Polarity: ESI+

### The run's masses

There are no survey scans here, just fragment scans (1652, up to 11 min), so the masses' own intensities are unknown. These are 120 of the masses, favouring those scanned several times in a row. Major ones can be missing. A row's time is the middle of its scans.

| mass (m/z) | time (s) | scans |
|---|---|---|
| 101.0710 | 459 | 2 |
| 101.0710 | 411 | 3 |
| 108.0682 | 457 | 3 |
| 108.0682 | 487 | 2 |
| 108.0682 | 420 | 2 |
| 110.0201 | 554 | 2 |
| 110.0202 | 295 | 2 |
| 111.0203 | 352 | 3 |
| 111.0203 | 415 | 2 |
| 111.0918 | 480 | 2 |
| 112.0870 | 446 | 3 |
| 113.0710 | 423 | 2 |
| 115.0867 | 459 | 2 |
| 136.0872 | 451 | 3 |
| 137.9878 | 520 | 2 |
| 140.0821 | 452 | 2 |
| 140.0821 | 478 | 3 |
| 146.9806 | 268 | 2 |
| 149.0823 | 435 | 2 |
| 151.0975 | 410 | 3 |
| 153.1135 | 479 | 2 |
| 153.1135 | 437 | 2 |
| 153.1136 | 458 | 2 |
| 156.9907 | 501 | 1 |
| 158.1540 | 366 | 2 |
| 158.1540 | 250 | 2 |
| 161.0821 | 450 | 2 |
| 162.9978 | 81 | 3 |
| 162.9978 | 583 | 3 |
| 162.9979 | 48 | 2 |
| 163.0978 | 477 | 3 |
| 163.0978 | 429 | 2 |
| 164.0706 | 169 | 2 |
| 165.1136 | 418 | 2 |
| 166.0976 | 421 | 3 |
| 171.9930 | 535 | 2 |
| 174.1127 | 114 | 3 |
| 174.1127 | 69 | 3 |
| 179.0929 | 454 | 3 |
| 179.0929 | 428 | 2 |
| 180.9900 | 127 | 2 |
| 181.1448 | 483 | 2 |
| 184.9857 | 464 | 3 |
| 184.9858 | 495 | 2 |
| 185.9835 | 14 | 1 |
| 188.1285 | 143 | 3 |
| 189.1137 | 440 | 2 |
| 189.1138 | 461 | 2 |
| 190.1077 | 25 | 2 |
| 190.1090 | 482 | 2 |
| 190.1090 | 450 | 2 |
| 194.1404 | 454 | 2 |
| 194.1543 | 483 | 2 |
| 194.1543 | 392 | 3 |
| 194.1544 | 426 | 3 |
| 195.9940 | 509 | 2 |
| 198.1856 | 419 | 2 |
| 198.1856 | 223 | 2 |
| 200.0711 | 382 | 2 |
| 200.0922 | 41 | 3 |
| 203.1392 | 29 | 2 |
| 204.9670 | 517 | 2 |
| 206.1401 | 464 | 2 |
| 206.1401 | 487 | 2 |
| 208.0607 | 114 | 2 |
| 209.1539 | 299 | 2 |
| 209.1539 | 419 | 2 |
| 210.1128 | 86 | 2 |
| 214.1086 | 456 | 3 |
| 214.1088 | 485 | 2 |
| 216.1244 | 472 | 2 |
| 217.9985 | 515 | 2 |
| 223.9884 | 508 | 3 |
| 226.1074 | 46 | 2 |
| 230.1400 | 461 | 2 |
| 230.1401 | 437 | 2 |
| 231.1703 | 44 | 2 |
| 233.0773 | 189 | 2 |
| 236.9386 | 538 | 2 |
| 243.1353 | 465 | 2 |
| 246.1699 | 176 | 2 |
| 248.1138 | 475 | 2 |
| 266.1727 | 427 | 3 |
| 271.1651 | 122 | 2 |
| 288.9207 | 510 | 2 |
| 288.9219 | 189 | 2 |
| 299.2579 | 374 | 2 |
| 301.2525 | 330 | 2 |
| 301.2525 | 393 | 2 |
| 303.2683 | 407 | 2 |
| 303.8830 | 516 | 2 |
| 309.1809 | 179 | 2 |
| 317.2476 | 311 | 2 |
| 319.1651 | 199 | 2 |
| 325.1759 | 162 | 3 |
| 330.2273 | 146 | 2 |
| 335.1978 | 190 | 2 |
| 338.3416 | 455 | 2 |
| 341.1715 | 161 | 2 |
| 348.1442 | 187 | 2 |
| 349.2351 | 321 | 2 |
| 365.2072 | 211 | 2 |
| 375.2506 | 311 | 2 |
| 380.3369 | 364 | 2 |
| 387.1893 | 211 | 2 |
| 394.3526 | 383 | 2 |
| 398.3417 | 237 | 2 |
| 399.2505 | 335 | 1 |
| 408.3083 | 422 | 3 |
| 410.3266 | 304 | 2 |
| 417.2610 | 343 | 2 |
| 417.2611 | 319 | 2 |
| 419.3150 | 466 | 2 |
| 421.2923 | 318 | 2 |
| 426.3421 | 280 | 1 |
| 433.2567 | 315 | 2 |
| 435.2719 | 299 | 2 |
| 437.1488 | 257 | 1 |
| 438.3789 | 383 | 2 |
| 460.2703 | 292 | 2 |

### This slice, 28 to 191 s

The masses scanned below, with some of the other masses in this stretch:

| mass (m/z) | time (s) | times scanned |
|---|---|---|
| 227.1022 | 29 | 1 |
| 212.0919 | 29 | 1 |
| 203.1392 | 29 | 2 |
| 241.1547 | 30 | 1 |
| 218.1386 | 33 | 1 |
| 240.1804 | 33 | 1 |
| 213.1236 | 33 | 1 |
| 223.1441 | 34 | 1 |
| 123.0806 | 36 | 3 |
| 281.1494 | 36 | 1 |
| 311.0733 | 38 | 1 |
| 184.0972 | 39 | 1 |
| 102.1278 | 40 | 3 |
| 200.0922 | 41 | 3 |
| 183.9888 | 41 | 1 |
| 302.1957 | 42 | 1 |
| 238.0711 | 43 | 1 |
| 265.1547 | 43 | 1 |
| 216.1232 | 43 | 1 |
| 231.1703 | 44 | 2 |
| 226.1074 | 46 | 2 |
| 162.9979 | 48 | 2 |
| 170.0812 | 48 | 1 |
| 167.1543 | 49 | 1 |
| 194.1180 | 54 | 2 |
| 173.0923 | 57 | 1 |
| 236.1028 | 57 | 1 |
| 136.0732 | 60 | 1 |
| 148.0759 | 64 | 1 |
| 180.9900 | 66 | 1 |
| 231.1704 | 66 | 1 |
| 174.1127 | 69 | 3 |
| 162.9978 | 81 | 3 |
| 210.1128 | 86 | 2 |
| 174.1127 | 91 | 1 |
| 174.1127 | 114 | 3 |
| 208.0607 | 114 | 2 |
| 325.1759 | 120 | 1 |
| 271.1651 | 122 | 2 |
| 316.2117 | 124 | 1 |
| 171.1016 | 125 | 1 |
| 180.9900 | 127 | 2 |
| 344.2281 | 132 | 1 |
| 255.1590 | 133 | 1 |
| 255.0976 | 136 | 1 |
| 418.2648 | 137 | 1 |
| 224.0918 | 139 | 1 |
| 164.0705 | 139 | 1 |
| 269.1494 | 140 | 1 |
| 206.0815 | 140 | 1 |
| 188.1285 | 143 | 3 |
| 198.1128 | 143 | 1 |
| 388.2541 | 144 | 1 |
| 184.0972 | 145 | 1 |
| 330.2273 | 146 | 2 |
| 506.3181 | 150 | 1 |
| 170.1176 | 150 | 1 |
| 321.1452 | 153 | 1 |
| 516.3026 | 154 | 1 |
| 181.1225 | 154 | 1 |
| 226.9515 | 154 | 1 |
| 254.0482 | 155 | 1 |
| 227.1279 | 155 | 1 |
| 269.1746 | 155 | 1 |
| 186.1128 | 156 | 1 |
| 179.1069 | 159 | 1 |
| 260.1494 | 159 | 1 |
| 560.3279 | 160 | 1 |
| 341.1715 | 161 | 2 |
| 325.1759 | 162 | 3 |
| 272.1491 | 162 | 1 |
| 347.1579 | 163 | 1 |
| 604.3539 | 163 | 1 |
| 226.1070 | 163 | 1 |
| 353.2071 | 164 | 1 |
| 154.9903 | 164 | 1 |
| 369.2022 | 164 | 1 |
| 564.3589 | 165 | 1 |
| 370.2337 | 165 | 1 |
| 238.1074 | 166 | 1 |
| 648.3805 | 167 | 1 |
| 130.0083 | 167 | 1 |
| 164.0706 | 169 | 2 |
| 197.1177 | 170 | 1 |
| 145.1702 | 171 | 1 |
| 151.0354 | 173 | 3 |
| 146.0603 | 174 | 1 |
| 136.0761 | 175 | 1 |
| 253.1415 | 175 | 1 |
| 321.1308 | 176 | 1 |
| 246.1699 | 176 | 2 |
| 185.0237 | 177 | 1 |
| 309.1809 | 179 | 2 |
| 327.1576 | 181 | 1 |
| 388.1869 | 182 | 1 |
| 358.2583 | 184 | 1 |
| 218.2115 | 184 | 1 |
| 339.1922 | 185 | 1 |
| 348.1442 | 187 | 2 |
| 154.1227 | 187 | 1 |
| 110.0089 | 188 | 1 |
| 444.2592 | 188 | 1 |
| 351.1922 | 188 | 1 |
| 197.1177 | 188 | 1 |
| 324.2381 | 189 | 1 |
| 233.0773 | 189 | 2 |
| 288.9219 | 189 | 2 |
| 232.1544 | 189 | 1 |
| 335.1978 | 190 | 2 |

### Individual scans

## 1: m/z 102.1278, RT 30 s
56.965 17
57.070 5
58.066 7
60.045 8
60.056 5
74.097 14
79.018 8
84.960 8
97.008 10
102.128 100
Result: Likely formula C6H15N ([M+H]+, ion C6H16N+).

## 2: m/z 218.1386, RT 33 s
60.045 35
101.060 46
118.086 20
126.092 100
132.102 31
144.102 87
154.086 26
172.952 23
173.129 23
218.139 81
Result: Ion formula C10H20NO4+; adduct and structure open. Confidence 1.00.
Assigned peaks:
  60.045 C2H6NO+
  101.060 C5H9O2+
  118.086 C5H12NO2+
  126.092 C7H12NO+
  132.102 C6H14NO2+
  144.102 C7H14NO2+
  154.086 C8H12NO2+
  218.139 precursor

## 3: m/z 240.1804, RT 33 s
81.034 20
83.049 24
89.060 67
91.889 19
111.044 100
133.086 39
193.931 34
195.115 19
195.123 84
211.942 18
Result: Tentative composition C10H26NO5+. The call may need more than this one scan. Confidence 0.82.
Assigned peaks:
  81.034 C5H5O+
  83.049 C5H7O+
  89.060 C4H9O2+
  111.044 C6H7O2+
  195.123 C8H19O5+
Possible structures for C10H22O5 [M+NH4]+ (probability):
  3,6,9,12-Tetraoxatetradecan-1-ol, CCOCCOCCOCCOCCO: 36%
  not listed: 64%

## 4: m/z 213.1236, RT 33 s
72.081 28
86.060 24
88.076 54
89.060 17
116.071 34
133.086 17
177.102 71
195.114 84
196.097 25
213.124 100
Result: Likely formula C10H16N2O3 ([M+H]+, ion C10H17N2O3+). Confidence 0.92.
Assigned peaks:
  72.081 C4H10N+
  86.060 C4H8NO+
  88.076 C4H10NO+
  89.060 C4H9O2+
  116.071 C5H10NO2+
  133.086 C6H13O3+
  177.102 C10H13N2O+
  195.114 C10H15N2O2+
  196.097 C10H14NO3+
  213.124 precursor

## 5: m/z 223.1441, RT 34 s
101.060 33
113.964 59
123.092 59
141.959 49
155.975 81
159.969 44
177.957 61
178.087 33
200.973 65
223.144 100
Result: Tentative composition C12H19N2O2+. A better scan would help confirm this. Much of the strong signal is not assigned to this ion.

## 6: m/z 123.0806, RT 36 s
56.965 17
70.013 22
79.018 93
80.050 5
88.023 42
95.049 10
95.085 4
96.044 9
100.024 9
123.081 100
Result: Likely formula C8H10O ([M+H]+, ion C8H11O+). Confidence 0.97.
Assigned peaks:
  79.018 C5H3O+
  95.049 C6H7O+
  95.085 C7H11+
  123.081 precursor

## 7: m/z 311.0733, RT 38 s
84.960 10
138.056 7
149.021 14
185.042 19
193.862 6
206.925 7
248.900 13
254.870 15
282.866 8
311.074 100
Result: Tentative composition C12H16NaO8+.

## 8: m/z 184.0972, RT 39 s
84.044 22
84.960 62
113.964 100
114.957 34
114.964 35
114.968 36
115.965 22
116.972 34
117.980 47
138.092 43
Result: Tentative composition C9H14NO3+. Much of the strong signal is not assigned to this ion.

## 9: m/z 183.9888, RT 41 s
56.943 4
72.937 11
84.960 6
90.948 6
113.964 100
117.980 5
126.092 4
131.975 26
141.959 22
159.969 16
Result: Reads as inorganic or metal-containing ion. Confidence 0.80.

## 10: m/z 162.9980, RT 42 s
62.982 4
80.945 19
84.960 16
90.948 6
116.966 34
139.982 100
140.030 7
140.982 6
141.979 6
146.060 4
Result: Reads as inorganic or metal-containing ion. Confidence 0.80.

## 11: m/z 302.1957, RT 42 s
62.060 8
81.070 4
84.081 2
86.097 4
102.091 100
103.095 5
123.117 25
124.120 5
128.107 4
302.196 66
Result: [M+H]+ of C15H27NO5; best candidate, uncertain: CC1(C)CC(OC(=O)CCC(=O)O)CC(C)(C)N1CCO. Confidence 0.65.
Assigned peaks:
  62.060 C2H8NO+
  86.097 C5H12N+
  102.091 C5H12NO+
  123.117 C9H15+
  302.196 precursor
Possible structures for C15H27NO5 [M+H]+ (probability):
  CC1(C)CC(OC(=O)CCC(=O)O)CC(C)(C)N1CCO: 65%
  CC1(C)CC(O)CC(C)(C)N1CCOC(=O)CCC(=O)O: 5%
  CCON1C(C)(C)CC(OC(=O)CCC(=O)O)CC1(C)C: 4%
  CC(O)N1C(C)(C)CC(OC(=O)CCC(=O)O)CC1(C)C: 3%
  not listed: 23%

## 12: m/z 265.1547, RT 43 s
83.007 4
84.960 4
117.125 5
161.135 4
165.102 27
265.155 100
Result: Ion formula C14H21N2O3+; adduct and structure open. Confidence 0.91.
Assigned peaks:
  165.102 C9H13N2O+
  265.155 precursor

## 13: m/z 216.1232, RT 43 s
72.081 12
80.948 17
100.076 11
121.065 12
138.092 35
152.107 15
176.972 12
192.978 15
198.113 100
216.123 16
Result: Likely formula C10H17NO4 ([M+H]+, ion C10H18NO4+). Confidence 0.85.
Assigned peaks:
  72.081 C4H10N+
  100.076 C5H10NO+
  121.065 C8H9O+
  138.092 C8H12NO+
  152.107 C9H14NO+
  198.113 C10H16NO3+
  216.123 precursor
Possible structures for C10H17NO4 [M+H]+ (probability):
  2-(cyclopentylamino)pentanedioic acid, O=C(O)CCC(NC1CCCC1)C(=O)O: 18%
  not listed: 82%

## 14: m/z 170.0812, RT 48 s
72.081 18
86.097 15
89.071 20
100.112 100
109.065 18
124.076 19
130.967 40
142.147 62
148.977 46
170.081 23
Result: Likely formula C8H11NO3 ([M+H]+, ion C8H12NO3+). Much of the strong signal is not assigned to this ion.

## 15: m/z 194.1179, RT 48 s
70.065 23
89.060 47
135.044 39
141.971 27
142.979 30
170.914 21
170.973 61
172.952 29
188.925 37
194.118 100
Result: Tentative composition C11H16NO2+. A better scan would help confirm this. Much of the strong signal is not assigned to this ion.

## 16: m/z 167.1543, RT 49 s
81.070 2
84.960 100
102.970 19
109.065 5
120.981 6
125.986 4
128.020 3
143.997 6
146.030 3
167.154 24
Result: Tentative composition C10H19N2+. The call may need more than this one scan. Much of the strong signal is not assigned to this ion.

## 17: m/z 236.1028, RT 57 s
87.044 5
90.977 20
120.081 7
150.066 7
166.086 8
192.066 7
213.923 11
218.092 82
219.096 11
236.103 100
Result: Likely formula C11H13N3O3 ([M+H]+, ion C11H14N3O3+). Confidence 0.96. Class: Carboxylic acids and derivatives.
Assigned peaks:
  87.044 C4H7O2+
  120.081 C8H10N+
  150.066 C7H8N3O+
  166.086 C9H12NO2+
  192.066 C10H10NO3+
  218.092 C11H12N3O2+
  236.103 precursor
Possible structures for C11H13N3O3 [M+H]+ (probability):
  4-[(2-oxo-1,3-dihydrobenzimidazol-5-yl)amino]butanoic acid, O=C(O)CCCNc1ccc2[nH]c(=O)[nH]c2c1: 49%
  not listed: 51%

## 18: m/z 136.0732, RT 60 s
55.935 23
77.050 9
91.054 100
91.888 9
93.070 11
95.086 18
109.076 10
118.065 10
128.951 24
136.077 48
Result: Ion formula C8H10NO+; adduct and structure open. Confidence 0.92.
Assigned peaks:
  91.054 C7H7+
  93.070 C7H9+
  118.065 C8H8N+
  136.077 precursor

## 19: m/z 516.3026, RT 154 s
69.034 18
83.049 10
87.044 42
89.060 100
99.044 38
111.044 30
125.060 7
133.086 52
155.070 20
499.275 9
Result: Tentative composition C22H46NO12+. Confidence 0.69.
Assigned peaks:
  69.034 C4H5O+
  83.049 C5H7O+
  87.044 C4H7O2+
  89.060 C4H9O2+
  99.044 C5H7O2+
  111.044 C6H7O2+
  125.060 C7H9O2+
  133.086 C6H13O3+
  155.070 C8H11O3+
  499.275 C22H43O12+
Possible structures for C22H42O12 [M+NH4]+ (probability):
  OCCOCCOCCOCCOC1COC2C(OCCOCCOCCOCCO)COC12: 28%
  O=C(CCCCC(=O)OCCOCCOCCOCCO)OCCOCCOCCOCCO: 6%
  OCCOCCOCCOCCOCCOC1COC2C(OCCOCCOCCO)COC12 (in silico): 3%
  not listed: 63%

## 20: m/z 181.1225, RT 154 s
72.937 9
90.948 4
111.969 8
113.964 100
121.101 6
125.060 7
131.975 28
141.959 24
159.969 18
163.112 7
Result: Ion formula C11H17O2+; adduct and structure open. A better scan would help confirm this. Much of the strong signal is not assigned to this ion.

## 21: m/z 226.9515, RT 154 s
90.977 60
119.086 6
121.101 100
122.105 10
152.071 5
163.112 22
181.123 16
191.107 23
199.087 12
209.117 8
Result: Formula: undetermined. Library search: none.

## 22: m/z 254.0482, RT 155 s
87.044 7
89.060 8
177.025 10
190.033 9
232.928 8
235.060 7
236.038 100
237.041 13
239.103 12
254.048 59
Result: Likely formula C11H11NO4S ([M+H]+, ion C11H12NO4S+). Confidence 0.70.
Assigned peaks:
  87.044 C4H7O2+
  177.025 C9H7NOS+•
  190.033 C10H8NOS+
  236.038 C11H10NO3S+
  254.048 precursor

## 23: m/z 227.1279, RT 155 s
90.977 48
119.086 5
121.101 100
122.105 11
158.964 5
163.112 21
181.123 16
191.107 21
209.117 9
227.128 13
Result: Likely formula C12H18O4 ([M+H]+, ion C12H19O4+). Confidence 0.90.
Assigned peaks:
  119.086 C9H11+
  121.101 C9H13+
  163.112 C11H15O+
  181.123 C11H17O2+
  191.107 C12H15O2+
  209.117 C12H17O3+
  227.128 precursor
Possible structures for C12H18O4 [M+H]+ (probability):
  O=C(O)CC1CCC2C(CC(=O)O)CCC12: 12%
  2-[3-(carboxymethyl)-2-bicyclo[2.2.2]octanyl]acetic acid, O=C(O)CC1C2CCC(CC2)C1CC(=O)O: 6%
  not listed: 82%

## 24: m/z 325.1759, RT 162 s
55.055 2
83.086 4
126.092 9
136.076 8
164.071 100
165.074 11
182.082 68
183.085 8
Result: Likely formula C16H24N2O5 ([M+H]+, ion C16H25N2O5+). A better scan would help confirm this. Confidence 0.70.
Assigned peaks:
  126.092 C7H12NO+
  136.076 C8H10NO+
  164.071 C9H10NO2+
  182.082 C9H12NO3+

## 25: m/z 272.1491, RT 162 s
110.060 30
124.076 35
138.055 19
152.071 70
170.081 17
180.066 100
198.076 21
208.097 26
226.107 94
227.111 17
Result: Likely formula C13H21NO5 ([M+H]+, ion C13H22NO5+). Confidence 0.93.
Assigned peaks:
  110.060 C6H8NO+
  124.076 C7H10NO+
  138.055 C7H8NO2+
  152.071 C8H10NO2+
  170.081 C8H12NO3+
  198.076 C9H12NO4+
  208.097 C11H14NO3+
  226.107 C11H16NO4+

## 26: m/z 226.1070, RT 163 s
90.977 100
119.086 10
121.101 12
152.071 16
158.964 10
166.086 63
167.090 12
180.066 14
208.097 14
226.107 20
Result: Tentative composition C11H16NO4+. Confidence 0.73.
Assigned peaks:
  119.086 C9H11+
  121.101 C9H13+
  152.071 C8H10NO2+
  166.086 C9H12NO2+
  180.066 C9H10NO3+
  208.097 C11H14NO3+
  226.107 precursor

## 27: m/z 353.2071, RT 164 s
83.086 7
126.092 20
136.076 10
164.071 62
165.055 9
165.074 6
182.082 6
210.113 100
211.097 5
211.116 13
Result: Small ions: 136.076 C8H10NO+, 126.092 C7H12NO+, 83.086 C6H11+. Ranked ion formulas (unconfirmed): C18H29N2O5+, score 0.49. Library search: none.

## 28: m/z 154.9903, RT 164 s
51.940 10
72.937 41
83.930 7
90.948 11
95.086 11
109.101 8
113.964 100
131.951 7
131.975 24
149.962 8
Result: Reads as inorganic or metal-containing ion. Confidence 0.80.

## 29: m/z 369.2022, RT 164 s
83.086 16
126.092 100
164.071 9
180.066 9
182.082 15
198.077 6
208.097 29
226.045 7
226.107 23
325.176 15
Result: Ranked ion formulas (unconfirmed): C18H29N2O6+, score 0.61. If right, neutral C18H28N2O6, [M+H]+. Under C18H29N2O6+: assigned product ions: 325.176 C16H25N2O5+, 226.107 C11H16NO4+, 208.097 C11H14NO3+, 198.077 C9H12NO4+, 182.082 C9H12NO3+, 180.066 C9H10NO3+, 164.071 C9H10NO2+, 126.092 C7H12NO+, 83.086 C6H11+. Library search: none.

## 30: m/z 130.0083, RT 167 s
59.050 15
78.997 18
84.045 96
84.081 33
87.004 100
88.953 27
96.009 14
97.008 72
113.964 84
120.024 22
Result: Formula: undetermined. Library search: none.

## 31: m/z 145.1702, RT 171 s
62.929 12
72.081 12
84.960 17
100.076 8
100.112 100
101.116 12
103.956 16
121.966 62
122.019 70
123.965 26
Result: Likely formula C8H20N2 ([M+H]+, ion C8H21N2+). Much of the strong signal is not assigned to this ion.

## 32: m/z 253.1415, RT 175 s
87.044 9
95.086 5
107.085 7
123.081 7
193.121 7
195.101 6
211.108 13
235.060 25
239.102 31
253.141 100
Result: Precursor loses C2H4O2 to 193.121. Small ions: 107.085 C8H11+, 95.086 C7H11+, 87.044 C4H7O2+. Formula: undetermined. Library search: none.

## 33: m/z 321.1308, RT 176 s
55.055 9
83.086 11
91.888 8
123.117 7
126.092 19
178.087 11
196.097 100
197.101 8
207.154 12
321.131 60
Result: Ion formula C15H22NaO6+; adduct and structure open. This ion alone may not settle the call. Much of the strong signal is not assigned to this ion.

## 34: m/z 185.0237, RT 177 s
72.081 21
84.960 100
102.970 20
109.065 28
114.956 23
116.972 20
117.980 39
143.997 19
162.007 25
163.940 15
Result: Reads as inorganic or metal-containing ion. Confidence 0.80.

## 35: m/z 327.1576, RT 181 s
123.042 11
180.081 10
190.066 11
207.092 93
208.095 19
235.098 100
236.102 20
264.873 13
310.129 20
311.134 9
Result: Ranked ion formulas (unconfirmed): C19H20N4Na+, score 0.08. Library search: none.

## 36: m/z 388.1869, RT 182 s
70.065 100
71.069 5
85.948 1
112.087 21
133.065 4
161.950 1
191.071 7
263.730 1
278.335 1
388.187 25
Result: Ranked ion formulas (unconfirmed): C20H26N3O5+, score 0.88. If right, neutral C20H25N3O5, [M+H]+. Under C20H26N3O5+: fragments: 191.071 C11H11O3+, 133.065 C9H9O+, 112.087 C5H10N3+, 70.065 C4H8N+. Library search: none.

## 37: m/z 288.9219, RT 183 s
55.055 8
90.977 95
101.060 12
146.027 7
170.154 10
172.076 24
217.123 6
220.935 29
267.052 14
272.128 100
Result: Small ions: 55.055 C4H7+. Formula: undetermined. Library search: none.

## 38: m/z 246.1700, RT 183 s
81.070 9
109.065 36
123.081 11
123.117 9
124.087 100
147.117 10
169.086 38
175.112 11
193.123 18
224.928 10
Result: Likely formula C12H20O4 ([M+NH4]+, ion C12H24NO4+). Confidence 0.94.
Assigned peaks:
  81.070 C6H9+
  109.065 C7H9O+
  123.081 C8H11O+
  123.117 C9H15+
  147.117 C11H15+
  169.086 C9H13O3+
  175.112 C12H15O+
  193.123 C12H17O2+

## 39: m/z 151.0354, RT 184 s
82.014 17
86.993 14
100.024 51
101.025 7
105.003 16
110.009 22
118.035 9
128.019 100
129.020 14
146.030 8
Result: Reads as magnesium adduct ion (MgC5H7N2O2+). Confidence 0.79.

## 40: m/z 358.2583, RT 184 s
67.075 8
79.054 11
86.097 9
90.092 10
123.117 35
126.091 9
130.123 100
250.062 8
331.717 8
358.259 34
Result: Likely formula C19H35NO5 ([M+H]+, ion C19H36NO5+). Confidence 0.78. Class: Fatty Acyls.
Assigned peaks:
  79.054 C6H7+
  86.097 C5H12N+
  90.092 C4H12NO+
  123.117 C9H15+
  126.091 C7H12NO+
  130.123 C7H16NO+
  358.259 precursor

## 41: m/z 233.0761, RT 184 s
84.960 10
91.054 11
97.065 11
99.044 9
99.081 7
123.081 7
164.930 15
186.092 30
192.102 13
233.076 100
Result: Small ions: 99.044 C5H7O2+, 91.054 C7H7+. Formula: undetermined. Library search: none.

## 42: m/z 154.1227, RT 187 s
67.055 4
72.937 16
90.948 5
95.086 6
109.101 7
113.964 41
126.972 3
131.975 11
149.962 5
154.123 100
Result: Reads as inorganic or metal-containing ion. Confidence 0.80.

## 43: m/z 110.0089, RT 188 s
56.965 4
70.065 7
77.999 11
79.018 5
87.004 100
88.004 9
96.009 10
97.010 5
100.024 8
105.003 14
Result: Reads as magnesium adduct ion (MgC3H4NO2+). Confidence 0.94.

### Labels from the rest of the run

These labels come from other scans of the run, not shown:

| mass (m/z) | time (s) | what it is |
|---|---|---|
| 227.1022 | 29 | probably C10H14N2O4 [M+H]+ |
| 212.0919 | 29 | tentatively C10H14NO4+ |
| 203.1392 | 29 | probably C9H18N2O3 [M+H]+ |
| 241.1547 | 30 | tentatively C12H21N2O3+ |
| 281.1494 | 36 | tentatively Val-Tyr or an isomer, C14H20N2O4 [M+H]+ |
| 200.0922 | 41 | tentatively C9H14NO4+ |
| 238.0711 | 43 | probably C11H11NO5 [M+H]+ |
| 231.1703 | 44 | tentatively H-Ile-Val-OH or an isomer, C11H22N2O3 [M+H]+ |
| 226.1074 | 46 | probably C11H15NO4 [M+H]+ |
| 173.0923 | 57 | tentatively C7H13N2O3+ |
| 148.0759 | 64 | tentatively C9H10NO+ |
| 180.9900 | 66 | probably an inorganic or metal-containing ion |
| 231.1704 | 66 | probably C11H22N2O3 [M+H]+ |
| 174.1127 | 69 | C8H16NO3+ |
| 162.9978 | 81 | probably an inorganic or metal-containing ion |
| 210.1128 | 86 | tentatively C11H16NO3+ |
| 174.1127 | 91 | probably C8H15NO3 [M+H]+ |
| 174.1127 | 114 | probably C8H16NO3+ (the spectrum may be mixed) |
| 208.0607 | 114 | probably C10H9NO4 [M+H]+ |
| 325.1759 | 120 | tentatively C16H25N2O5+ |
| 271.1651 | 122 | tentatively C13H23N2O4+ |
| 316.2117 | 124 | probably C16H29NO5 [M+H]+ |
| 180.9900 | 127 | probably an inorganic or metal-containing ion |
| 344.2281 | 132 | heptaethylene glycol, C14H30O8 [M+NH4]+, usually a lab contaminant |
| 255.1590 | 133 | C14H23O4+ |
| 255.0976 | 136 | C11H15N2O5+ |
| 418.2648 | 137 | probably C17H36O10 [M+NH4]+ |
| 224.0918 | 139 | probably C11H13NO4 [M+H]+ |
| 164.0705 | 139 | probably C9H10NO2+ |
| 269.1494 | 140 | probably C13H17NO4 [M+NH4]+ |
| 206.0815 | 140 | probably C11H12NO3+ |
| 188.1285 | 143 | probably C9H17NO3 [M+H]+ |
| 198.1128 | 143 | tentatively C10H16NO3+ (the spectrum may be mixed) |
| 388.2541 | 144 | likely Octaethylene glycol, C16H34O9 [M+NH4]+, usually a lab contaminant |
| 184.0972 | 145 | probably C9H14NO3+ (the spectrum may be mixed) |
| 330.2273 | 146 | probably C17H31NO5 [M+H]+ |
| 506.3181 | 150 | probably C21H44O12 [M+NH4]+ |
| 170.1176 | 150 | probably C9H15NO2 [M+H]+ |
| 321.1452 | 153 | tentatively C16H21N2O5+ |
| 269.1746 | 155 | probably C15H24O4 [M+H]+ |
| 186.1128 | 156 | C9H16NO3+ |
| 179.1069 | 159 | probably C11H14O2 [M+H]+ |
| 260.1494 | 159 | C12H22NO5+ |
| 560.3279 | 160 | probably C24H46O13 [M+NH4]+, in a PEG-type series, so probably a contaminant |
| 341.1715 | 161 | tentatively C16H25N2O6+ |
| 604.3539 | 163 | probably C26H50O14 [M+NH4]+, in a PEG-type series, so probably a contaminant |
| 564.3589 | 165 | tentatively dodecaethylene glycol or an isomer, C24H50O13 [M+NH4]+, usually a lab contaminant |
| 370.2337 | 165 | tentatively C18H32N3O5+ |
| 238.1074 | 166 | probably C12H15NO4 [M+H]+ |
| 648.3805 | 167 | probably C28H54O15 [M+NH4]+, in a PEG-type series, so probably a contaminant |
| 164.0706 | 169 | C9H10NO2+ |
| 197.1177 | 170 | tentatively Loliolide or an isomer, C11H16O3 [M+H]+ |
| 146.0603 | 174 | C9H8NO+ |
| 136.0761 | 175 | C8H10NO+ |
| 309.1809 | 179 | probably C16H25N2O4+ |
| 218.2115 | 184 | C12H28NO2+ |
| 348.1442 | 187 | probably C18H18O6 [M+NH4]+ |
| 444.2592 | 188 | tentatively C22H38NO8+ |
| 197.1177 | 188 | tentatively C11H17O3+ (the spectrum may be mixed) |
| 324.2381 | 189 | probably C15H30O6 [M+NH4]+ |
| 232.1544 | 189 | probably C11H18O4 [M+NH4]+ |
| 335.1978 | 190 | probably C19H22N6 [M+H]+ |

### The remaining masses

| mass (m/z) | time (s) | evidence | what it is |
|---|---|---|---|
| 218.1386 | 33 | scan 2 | C10H20NO4+ |
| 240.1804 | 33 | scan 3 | tentatively C10H26NO5+ |
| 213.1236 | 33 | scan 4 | probably C10H16N2O3 [M+H]+ |
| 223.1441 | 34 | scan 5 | tentatively C12H19N2O2+ (the spectrum may be mixed) |
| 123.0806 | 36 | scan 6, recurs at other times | probably C8H10O [M+H]+ (perhaps background, or a peak's tail) |
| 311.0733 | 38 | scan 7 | tentatively C12H16NaO8+ |
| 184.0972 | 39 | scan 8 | tentatively C9H14NO3+ (the spectrum may be mixed) |
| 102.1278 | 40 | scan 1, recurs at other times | probably C6H15N [M+H]+ (perhaps background, or a peak's tail) |
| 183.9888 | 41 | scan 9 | probably an inorganic or metal-containing ion |
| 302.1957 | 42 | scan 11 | tentatively CC1(C)CC(OC(=O)CCC(=O)O)CC(C)(C)N1CCO, C15H27NO5 [M+H]+, usually a lab contaminant |
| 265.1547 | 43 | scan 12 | C14H21N2O3+ |
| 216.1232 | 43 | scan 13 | probably C10H17NO4 [M+H]+ |
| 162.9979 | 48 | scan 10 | probably an inorganic or metal-containing ion |
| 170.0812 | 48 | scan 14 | probably C8H11NO3 [M+H]+ (the spectrum may be mixed) |
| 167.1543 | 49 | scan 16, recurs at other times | tentatively C10H19N2+ (the spectrum may be mixed) (perhaps background, or a peak's tail) |
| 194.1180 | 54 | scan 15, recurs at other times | tentatively C11H16NO2+ (the spectrum may be mixed) (perhaps background, or a peak's tail) |
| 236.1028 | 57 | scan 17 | probably C11H13N3O3 [M+H]+ |
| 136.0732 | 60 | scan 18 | C8H10NO+ |
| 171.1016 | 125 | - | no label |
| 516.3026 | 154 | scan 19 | tentatively C22H46NO12+, in a PEG-type series, so probably a contaminant |
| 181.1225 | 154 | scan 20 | probably C11H17O2+ (the spectrum may be mixed) |
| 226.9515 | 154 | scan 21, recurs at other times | no label (perhaps background, or a peak's tail) |
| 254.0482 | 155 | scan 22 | probably C11H11NO4S [M+H]+ |
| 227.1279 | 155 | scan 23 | probably C12H18O4 [M+H]+ |
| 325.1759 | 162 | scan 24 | probably C16H24N2O5 [M+H]+ |
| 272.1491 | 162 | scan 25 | probably C13H21NO5 [M+H]+ |
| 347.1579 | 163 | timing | probably [M+Na]+ of the molecule that gives 325.1759 (C16H24N2O5) |
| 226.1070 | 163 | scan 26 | tentatively C11H16NO4+ |
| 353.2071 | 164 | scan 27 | no label |
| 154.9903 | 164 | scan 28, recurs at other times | probably an inorganic or metal-containing ion (perhaps background, or a peak's tail) |
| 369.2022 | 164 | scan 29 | no label |
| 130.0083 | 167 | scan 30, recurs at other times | no label (perhaps background, or a peak's tail) |
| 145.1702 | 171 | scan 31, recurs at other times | probably C8H20N2 [M+H]+ (the spectrum may be mixed) (perhaps background, or a peak's tail) |
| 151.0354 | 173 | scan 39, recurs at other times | probably a magnesium adduct ion (perhaps background, or a peak's tail) |
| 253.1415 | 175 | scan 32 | no label |
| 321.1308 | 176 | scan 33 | probably C15H22NaO6+ (the spectrum may be mixed) |
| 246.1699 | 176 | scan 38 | probably C12H20O4 [M+NH4]+ |
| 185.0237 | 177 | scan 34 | probably an inorganic or metal-containing ion |
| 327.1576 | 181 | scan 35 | no label |
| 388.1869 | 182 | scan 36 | no label |
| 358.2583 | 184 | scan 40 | probably C19H35NO5 [M+H]+ |
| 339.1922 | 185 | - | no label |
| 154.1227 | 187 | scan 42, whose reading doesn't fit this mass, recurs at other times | no label (perhaps background, or a peak's tail) |
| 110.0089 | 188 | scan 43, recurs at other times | probably a magnesium adduct ion (perhaps background, or a peak's tail) |
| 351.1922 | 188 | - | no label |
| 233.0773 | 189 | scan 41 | no label |
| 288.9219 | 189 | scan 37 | no label |

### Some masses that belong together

- At 162 s, 2 masses probably come from one molecule, C16H24N2O5: 325.1759 [M+H]+ and 347.1579 [M+Na]+.